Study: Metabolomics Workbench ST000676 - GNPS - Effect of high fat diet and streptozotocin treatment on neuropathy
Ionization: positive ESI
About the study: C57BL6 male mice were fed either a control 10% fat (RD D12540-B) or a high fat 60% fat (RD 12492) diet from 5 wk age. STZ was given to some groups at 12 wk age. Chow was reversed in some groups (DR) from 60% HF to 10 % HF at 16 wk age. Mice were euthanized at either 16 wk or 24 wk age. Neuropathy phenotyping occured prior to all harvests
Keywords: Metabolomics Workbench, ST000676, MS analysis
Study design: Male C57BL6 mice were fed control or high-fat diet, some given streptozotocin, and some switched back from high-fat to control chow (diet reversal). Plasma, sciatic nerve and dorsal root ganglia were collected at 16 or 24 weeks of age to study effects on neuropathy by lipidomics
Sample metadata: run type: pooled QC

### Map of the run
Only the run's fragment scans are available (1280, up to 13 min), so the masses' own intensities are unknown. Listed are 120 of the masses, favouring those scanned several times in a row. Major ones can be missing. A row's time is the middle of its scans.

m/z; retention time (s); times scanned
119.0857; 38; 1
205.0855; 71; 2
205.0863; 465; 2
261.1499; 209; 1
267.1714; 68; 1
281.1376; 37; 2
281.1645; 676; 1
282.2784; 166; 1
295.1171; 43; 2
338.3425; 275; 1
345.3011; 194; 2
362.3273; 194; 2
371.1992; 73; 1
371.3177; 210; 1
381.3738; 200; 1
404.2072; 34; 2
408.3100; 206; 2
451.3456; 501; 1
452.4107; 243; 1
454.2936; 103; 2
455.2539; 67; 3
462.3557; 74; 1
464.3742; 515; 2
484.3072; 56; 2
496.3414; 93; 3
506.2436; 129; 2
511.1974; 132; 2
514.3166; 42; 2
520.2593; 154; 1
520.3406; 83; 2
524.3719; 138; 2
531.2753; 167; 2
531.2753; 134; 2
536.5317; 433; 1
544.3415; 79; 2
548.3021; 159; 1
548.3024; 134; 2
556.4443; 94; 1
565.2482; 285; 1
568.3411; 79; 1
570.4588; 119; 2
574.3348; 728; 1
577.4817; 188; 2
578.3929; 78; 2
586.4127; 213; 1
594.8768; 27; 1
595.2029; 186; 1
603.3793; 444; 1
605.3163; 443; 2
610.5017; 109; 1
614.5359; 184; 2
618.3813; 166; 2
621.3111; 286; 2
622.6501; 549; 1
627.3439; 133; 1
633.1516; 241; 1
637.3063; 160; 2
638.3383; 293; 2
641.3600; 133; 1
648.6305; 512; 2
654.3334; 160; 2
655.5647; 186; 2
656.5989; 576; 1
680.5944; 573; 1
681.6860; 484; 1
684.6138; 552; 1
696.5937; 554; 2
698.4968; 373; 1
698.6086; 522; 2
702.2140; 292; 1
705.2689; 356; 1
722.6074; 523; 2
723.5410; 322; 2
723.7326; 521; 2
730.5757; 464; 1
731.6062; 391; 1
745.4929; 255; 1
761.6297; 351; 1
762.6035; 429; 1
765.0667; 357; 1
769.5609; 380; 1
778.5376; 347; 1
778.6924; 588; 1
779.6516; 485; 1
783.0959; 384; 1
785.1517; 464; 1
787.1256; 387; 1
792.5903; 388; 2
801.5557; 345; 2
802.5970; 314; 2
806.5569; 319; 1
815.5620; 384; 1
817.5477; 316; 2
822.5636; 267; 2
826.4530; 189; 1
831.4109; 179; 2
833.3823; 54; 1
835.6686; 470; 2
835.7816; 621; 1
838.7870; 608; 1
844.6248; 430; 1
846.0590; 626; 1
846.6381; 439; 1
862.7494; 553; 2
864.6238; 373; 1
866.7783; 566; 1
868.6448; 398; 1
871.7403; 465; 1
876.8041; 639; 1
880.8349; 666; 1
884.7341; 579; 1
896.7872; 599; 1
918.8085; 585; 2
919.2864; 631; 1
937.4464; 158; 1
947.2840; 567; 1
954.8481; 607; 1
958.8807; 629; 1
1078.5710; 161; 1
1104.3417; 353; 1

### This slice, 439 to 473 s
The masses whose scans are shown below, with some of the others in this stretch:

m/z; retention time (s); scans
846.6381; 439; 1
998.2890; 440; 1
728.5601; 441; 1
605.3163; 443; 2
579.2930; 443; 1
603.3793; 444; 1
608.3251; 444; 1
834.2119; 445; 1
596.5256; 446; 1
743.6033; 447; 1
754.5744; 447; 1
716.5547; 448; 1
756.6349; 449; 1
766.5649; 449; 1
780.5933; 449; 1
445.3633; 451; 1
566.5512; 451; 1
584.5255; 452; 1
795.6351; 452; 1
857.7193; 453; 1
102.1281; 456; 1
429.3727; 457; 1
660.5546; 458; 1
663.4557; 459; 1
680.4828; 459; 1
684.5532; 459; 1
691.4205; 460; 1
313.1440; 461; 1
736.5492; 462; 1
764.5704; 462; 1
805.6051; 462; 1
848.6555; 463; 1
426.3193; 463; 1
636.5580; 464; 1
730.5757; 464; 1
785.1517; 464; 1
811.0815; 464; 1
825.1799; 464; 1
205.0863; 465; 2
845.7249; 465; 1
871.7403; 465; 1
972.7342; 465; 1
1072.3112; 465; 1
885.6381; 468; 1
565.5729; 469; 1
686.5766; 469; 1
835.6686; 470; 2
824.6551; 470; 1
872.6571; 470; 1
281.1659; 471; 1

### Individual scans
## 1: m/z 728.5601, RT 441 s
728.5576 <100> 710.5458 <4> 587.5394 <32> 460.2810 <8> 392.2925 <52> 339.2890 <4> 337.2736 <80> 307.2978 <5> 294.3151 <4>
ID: A weak lead: PE O-36:3, C41H78NO7P, [M+H]+.
Assigned peaks:
- 294.3151: C20H40N+
- 307.2978: C21H39O+
- 337.2736: C21H37O3+
- 339.2890: C21H39O3+
- 460.2810: C23H43NO6P+
- 587.5394: C39H71O3+
- 710.5458: C41H77NO6P+ loss of H2O
- 728.5576: C41H79NO7P+ precursor

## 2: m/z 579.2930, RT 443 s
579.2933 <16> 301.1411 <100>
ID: Ion formula probably C32H44NaO8+. A better scan would help confirm this.
Assigned peaks:
- 301.1411: C16H22NaO4+
- 579.2933: C32H44NaO8+ precursor

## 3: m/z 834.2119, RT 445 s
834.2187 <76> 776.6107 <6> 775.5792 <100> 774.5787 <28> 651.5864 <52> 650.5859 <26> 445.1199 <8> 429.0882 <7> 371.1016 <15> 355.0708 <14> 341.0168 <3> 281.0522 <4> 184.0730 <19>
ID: Reads as siloxane background ion. A better scan would help confirm this.

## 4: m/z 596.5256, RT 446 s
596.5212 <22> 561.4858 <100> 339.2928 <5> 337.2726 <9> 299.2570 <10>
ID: Ion formula probably C36H70NO5+.
Assigned peaks:
- 299.2570: C18H35O3+
- 337.2726: C21H37O3+
- 561.4858: C36H65O4+ loss of H2O + NH3
- 596.5212: C36H70NO5+ precursor

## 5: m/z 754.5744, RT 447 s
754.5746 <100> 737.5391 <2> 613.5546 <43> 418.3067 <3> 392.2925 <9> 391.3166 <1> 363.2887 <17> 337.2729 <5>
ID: A weak lead: PE O-38:4, C43H80NO7P, [M+H]+.
Assigned peaks:
- 337.2729: C21H37O3+
- 363.2887: C23H39O3+
- 418.3067: C22H45NO4P+
- 613.5546: C41H73O3+
- 754.5746: C43H81NO7P+ precursor

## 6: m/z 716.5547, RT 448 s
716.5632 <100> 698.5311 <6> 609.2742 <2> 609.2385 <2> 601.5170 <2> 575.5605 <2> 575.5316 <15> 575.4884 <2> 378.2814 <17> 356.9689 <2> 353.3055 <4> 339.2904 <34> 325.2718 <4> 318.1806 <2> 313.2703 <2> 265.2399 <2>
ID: C40H79NO7P+; most likely C40H78NO7P as [M+H]+. No structure assigned.
Assigned peaks:
- 318.1806: C15H29NO4P+
- 325.2718: C20H37O3+
- 339.2904: C21H39O3+
- 353.3055: C22H41O3+
- 378.2814: C26H36NO+
- 601.5170: C39H69O4+
- 716.5632: C40H79NO7P+ precursor

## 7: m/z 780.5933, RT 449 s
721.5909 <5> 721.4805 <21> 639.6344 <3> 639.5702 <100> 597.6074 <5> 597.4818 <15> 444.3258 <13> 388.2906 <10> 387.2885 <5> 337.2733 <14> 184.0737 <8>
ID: Composition C45H83NO7P+; not identified further.
Assigned peaks:
- 184.0737: C5H15NO4P+
- 337.2733: C21H37O3+
- 387.2885: C25H39O3+
- 444.3258: C24H47NO4P+
- 597.4818: C32H70O7P+
- 639.5702: C43H75O3+
- 721.5909: C44H82O5P+ loss of CHNO2

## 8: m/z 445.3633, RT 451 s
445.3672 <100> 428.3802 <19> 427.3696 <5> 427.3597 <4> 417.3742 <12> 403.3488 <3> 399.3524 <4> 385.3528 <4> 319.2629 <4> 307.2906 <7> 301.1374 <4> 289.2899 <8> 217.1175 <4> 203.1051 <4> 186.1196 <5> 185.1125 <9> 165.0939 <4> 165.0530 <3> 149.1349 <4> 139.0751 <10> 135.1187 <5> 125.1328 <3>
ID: Low-mass fragments fit 125.1328 C9H17+. No confident formula. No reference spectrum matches.

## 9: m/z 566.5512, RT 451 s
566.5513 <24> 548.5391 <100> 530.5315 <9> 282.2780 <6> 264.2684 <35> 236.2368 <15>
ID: ceramide; Cer 36:1;O2; C36H71NO3; [M+H]+.
Assigned peaks:
- 236.2368: C16H30N+
- 264.2684: C18H34N+
- 282.2780: C18H36NO+
- 530.5315: C36H68NO+ loss of 2 H2O
- 548.5391: C36H70NO2+ loss of H2O
- 566.5513: C36H72NO3+ precursor

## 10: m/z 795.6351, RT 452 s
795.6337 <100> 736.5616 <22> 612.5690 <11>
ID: C44H89N2NaO6P+; most likely C44H89N2O6P as [M+Na]+. No structure assigned.
Assigned peaks:
- 736.5616: C41H80NNaO6P+ loss of C3H9N
- 795.6337: C44H89N2NaO6P+ precursor

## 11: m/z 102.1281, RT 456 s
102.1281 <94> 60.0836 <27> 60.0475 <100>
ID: Ion formula probably C6H16N+.

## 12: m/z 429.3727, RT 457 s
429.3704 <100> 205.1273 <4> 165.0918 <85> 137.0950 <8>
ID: C29H49O2+; most likely C29H48O2 as [M+H]+. No structure assigned. Likely class: Prenol lipids.
Assigned peaks:
- 137.0950: C9H13O+
- 165.0918: C10H13O2+
- 429.3704: C29H49O2+ precursor
Candidates for C29H48O2 [M+H]+, with the chance of each:
- Cc1c(C)c2c(c(C)c1O)CCC(C)(C=CCC(C)CCCC(C)CCCC(C)C)O2 0.19
- Cc1c(C)c2c(c(C)c1O)CCC(C)(CCCC(C)CCCC(C)CCC1CC1C)O2 0.05
- C=C(C)C(CCC(C)CCCC(C)C)CCC1(C)CCc2c(C)c(O)c(C)c(C)c2O1 0.04
- CCCCCCCCCCCCCC=CCC1(C)CCc2c(C)c(O)c(C)c(C)c2O1 0.03
- none of these 0.69

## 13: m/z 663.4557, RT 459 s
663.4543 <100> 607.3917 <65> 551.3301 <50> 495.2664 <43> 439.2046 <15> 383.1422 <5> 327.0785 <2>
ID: Neutral formula C42H63O4P ([M+H]+); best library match Tris(2,4-di-tert-butylphenyl)phosphate, SMILES CC(C)(C)c1ccc(OP(=O)(Oc2ccc(C(C)(C)C)cc2C(C)(C)C)Oc2ccc(C(C)(C)C)cc2C(C)(C)C)c(C(C)(C)C)c1.
Assigned peaks:
- 383.1422: C22H24O4P+
- 439.2046: C26H32O4P+
- 495.2664: C30H40O4P+
- 551.3301: C34H48O4P+
- 607.3917: C38H56O4P+ loss of C4H8
- 663.4543: C42H64O4P+ precursor

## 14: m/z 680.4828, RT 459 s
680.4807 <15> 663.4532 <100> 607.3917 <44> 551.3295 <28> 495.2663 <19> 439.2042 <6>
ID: Comes out with scan 13, and the two masses fit one molecule, C42H63O4P, as [M+H]+ there and [M+NH4]+ here. Tentatively Tris(2,4-di-tert-butylphenyl)phosphate, CC(C)(C)c1ccc(OP(=O)(Oc2ccc(C(C)(C)C)cc2C(C)(C)C)Oc2ccc(C(C)(C)C)cc2C(C)(C)C)c(C(C)(C)C)c1 (C42H63O4P, [M+NH4]+). Likely class: Organic phosphoric acids and derivatives.
Assigned peaks:
- 439.2042: C26H32O4P+
- 495.2663: C30H40O4P+
- 551.3295: C34H48O4P+
- 607.3917: C38H56O4P+ loss of C4H11N
- 663.4532: C42H64O4P+ loss of NH3
- 680.4807: C42H67NO4P+ precursor
Candidates for C42H63O4P [M+NH4]+, with the chance of each:
- Tris(2,4-di-tert-butylphenyl)phosphate, CC(C)(C)c1ccc(OP(=O)(Oc2ccc(C(C)(C)C)cc2C(C)(C)C)Oc2ccc(C(C)(C)C)cc2C(C)(C)C)c(C(C)(C)C)c1 0.61
- tris(3,5-ditert-butylphenyl) phosphate, CC(C)(C)c1cc(OP(=O)(Oc2cc(C(C)(C)C)cc(C(C)(C)C)c2)Oc2cc(C(C)(C)C)cc(C(C)(C)C)c2)cc(C(C)(C)C)c1 0.04
- none of these 0.35

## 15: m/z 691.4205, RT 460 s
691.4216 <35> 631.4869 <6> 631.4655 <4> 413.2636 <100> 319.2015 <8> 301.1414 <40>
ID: Ion formula probably C40H60NaO8+. A better scan would help confirm this.
Assigned peaks:
- 319.2015: C21H28NaO+
- 413.2636: C24H38NaO4+
- 691.4216: C40H60NaO8+ precursor

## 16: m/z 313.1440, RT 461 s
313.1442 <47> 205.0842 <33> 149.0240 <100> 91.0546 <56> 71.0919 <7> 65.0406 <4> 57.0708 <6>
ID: [M+H]+ of C19H20O4; probably Benzyl butyl phthalate, CCCCOC(=O)c1ccccc1C(=O)OCc1ccccc1 or a near isomer. Likely class: Benzene and substituted derivatives.
Assigned peaks:
- 57.0708: C4H9+
- 91.0546: C7H7+
- 149.0240: C8H5O3+
- 313.1442: C19H21O4+ precursor

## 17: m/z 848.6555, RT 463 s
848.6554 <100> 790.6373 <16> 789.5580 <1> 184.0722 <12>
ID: Ion formula probably C50H91NO7P+. A better scan would help confirm this.

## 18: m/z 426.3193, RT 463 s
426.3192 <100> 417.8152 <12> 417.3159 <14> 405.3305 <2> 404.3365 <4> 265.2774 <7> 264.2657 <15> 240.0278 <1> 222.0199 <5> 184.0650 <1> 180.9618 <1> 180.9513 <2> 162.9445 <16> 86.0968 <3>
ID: Mass differences fit C6H10O5 to 264.2657. Low-mass fragments fit 86.0968 C5H12N+. Possible markers: 86.0968 (leucine or isoleucine immonium). No confident formula. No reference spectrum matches.

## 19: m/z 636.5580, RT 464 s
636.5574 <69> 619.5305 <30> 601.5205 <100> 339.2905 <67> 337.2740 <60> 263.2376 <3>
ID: [M+NH4]+ of DG 18:1_18:2, C39H70O5 (rule-based lipid annotation). Double-bond positions are not determined.
Assigned peaks:
- 337.2740: C21H37O3+
- 339.2905: C21H39O3+
- 601.5205: C39H69O4+ loss of H2O + NH3
- 619.5305: C39H71O5+ loss of NH3
- 636.5574: C39H74NO5+ precursor

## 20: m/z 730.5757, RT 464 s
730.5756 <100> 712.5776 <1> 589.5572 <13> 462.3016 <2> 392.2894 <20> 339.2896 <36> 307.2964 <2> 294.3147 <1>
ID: Composition C41H81NO7P+; not identified further.
Assigned peaks:
- 339.2896: C21H39O3+
- 392.2894: C24H40O4+•
- 589.5572: C39H73O3+
- 730.5756: C41H81NO7P+ precursor

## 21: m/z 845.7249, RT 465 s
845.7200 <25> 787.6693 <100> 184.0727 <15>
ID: Probably HexCer 42:1;O3, C48H93NO9, as [M+NH4]+. A better scan would help confirm this.
Assigned peaks:
- 787.6693: C46H91O9+ loss of C2H6N2
- 845.7200: C48H97N2O9+ precursor

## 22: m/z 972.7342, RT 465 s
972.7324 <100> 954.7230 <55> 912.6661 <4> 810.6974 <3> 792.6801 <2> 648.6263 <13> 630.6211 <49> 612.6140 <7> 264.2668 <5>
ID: Tentative: Hex2Cer 18:1;O2/24:1 (C54H101NO13, [M+H]+).
Assigned peaks:
- 264.2668: C18H34N+
- 630.6211: C42H80NO2+
- 954.7230: C54H100NO12+ loss of H2O
- 972.7324: C54H102NO13+ precursor

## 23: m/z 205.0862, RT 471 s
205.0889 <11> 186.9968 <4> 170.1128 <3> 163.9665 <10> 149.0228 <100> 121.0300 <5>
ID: [M+H-H2O]+ of C12H14O4; probably Monobutyl phthalate, CCCCOC(=O)c1ccccc1C(=O)O or a near isomer.
Assigned peaks:
- 149.0228: C8H5O3+ loss of C4H8
Candidates for C12H14O4 [M+H-H2O]+, with the chance of each:
- Monobutyl phthalate, CCCCOC(=O)c1ccccc1C(=O)O 0.39
- none of these 0.61

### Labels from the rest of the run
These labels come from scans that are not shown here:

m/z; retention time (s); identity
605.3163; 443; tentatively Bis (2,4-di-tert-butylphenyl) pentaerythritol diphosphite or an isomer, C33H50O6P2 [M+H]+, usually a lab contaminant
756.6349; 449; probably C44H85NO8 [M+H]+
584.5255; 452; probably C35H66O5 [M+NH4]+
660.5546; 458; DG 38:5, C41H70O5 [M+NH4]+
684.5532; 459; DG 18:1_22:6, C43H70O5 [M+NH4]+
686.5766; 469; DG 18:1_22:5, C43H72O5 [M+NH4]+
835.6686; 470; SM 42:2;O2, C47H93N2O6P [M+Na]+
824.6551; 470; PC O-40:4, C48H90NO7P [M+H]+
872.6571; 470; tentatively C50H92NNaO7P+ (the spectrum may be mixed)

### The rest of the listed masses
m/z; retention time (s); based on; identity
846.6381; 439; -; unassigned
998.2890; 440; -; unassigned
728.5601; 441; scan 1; tentatively PE O-36:3, C41H78NO7P [M+H]+
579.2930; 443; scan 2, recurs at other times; tentatively C32H44NaO8+ (perhaps background, or a peak's tail)
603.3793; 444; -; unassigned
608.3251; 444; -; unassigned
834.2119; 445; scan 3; probably a siloxane background ion
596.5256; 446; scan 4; tentatively C36H70NO5+
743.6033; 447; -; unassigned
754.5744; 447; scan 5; tentatively PE O-38:4, C43H80NO7P [M+H]+
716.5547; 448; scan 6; probably C40H78NO7P [M+H]+
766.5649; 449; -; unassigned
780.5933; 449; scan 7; C45H83NO7P+
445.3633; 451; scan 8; unassigned
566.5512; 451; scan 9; Cer 36:1;O2, C36H71NO3 [M+H]+
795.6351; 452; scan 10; probably C44H89N2O6P [M+Na]+
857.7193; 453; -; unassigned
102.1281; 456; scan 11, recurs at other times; tentatively C6H16N+ (perhaps background, or a peak's tail)
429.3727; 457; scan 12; probably C29H48O2 [M+H]+
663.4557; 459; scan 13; putatively Tris(2,4-di-tert-butylphenyl)phosphate, C42H63O4P [M+H]+, usually a lab contaminant
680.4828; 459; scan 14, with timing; probably [M+NH4]+ of the molecule that gives 663.4557 (putatively Tris(2,4-di-tert-butylphenyl)phosphate), usually a lab contaminant
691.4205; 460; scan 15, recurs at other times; tentatively C40H60NaO8+ (perhaps background, or a peak's tail)
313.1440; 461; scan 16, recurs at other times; likely Benzyl butyl phthalate or an isomer, C19H20O4 [M+H]+, usually a lab contaminant (perhaps background, or a peak's tail)
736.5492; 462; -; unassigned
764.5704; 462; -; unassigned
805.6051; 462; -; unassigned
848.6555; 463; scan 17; tentatively C50H91NO7P+
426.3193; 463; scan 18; unassigned
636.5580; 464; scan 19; DG 18:1_18:2, C39H70O5 [M+NH4]+
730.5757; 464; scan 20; C41H81NO7P+
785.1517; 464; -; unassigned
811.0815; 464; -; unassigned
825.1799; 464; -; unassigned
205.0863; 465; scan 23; likely Monobutyl phthalate or an isomer, C12H14O4 [M+H-H2O]+, usually a lab contaminant
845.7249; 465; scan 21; likely HexCer 42:1;O3, C48H93NO9 [M+NH4]+
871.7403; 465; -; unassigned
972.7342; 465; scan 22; tentatively Hex2Cer 18:1;O2/24:1 or an isomer, C54H101NO13 [M+H]+
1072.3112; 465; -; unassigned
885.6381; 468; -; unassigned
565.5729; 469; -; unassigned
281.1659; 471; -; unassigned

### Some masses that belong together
- At 459 s, 2 masses probably come from one molecule, putatively Tris(2,4-di-tert-butylphenyl)phosphate (C42H63O4P), usually a lab contaminant: 663.4557 [M+H]+ and 680.4828 [M+NH4]+.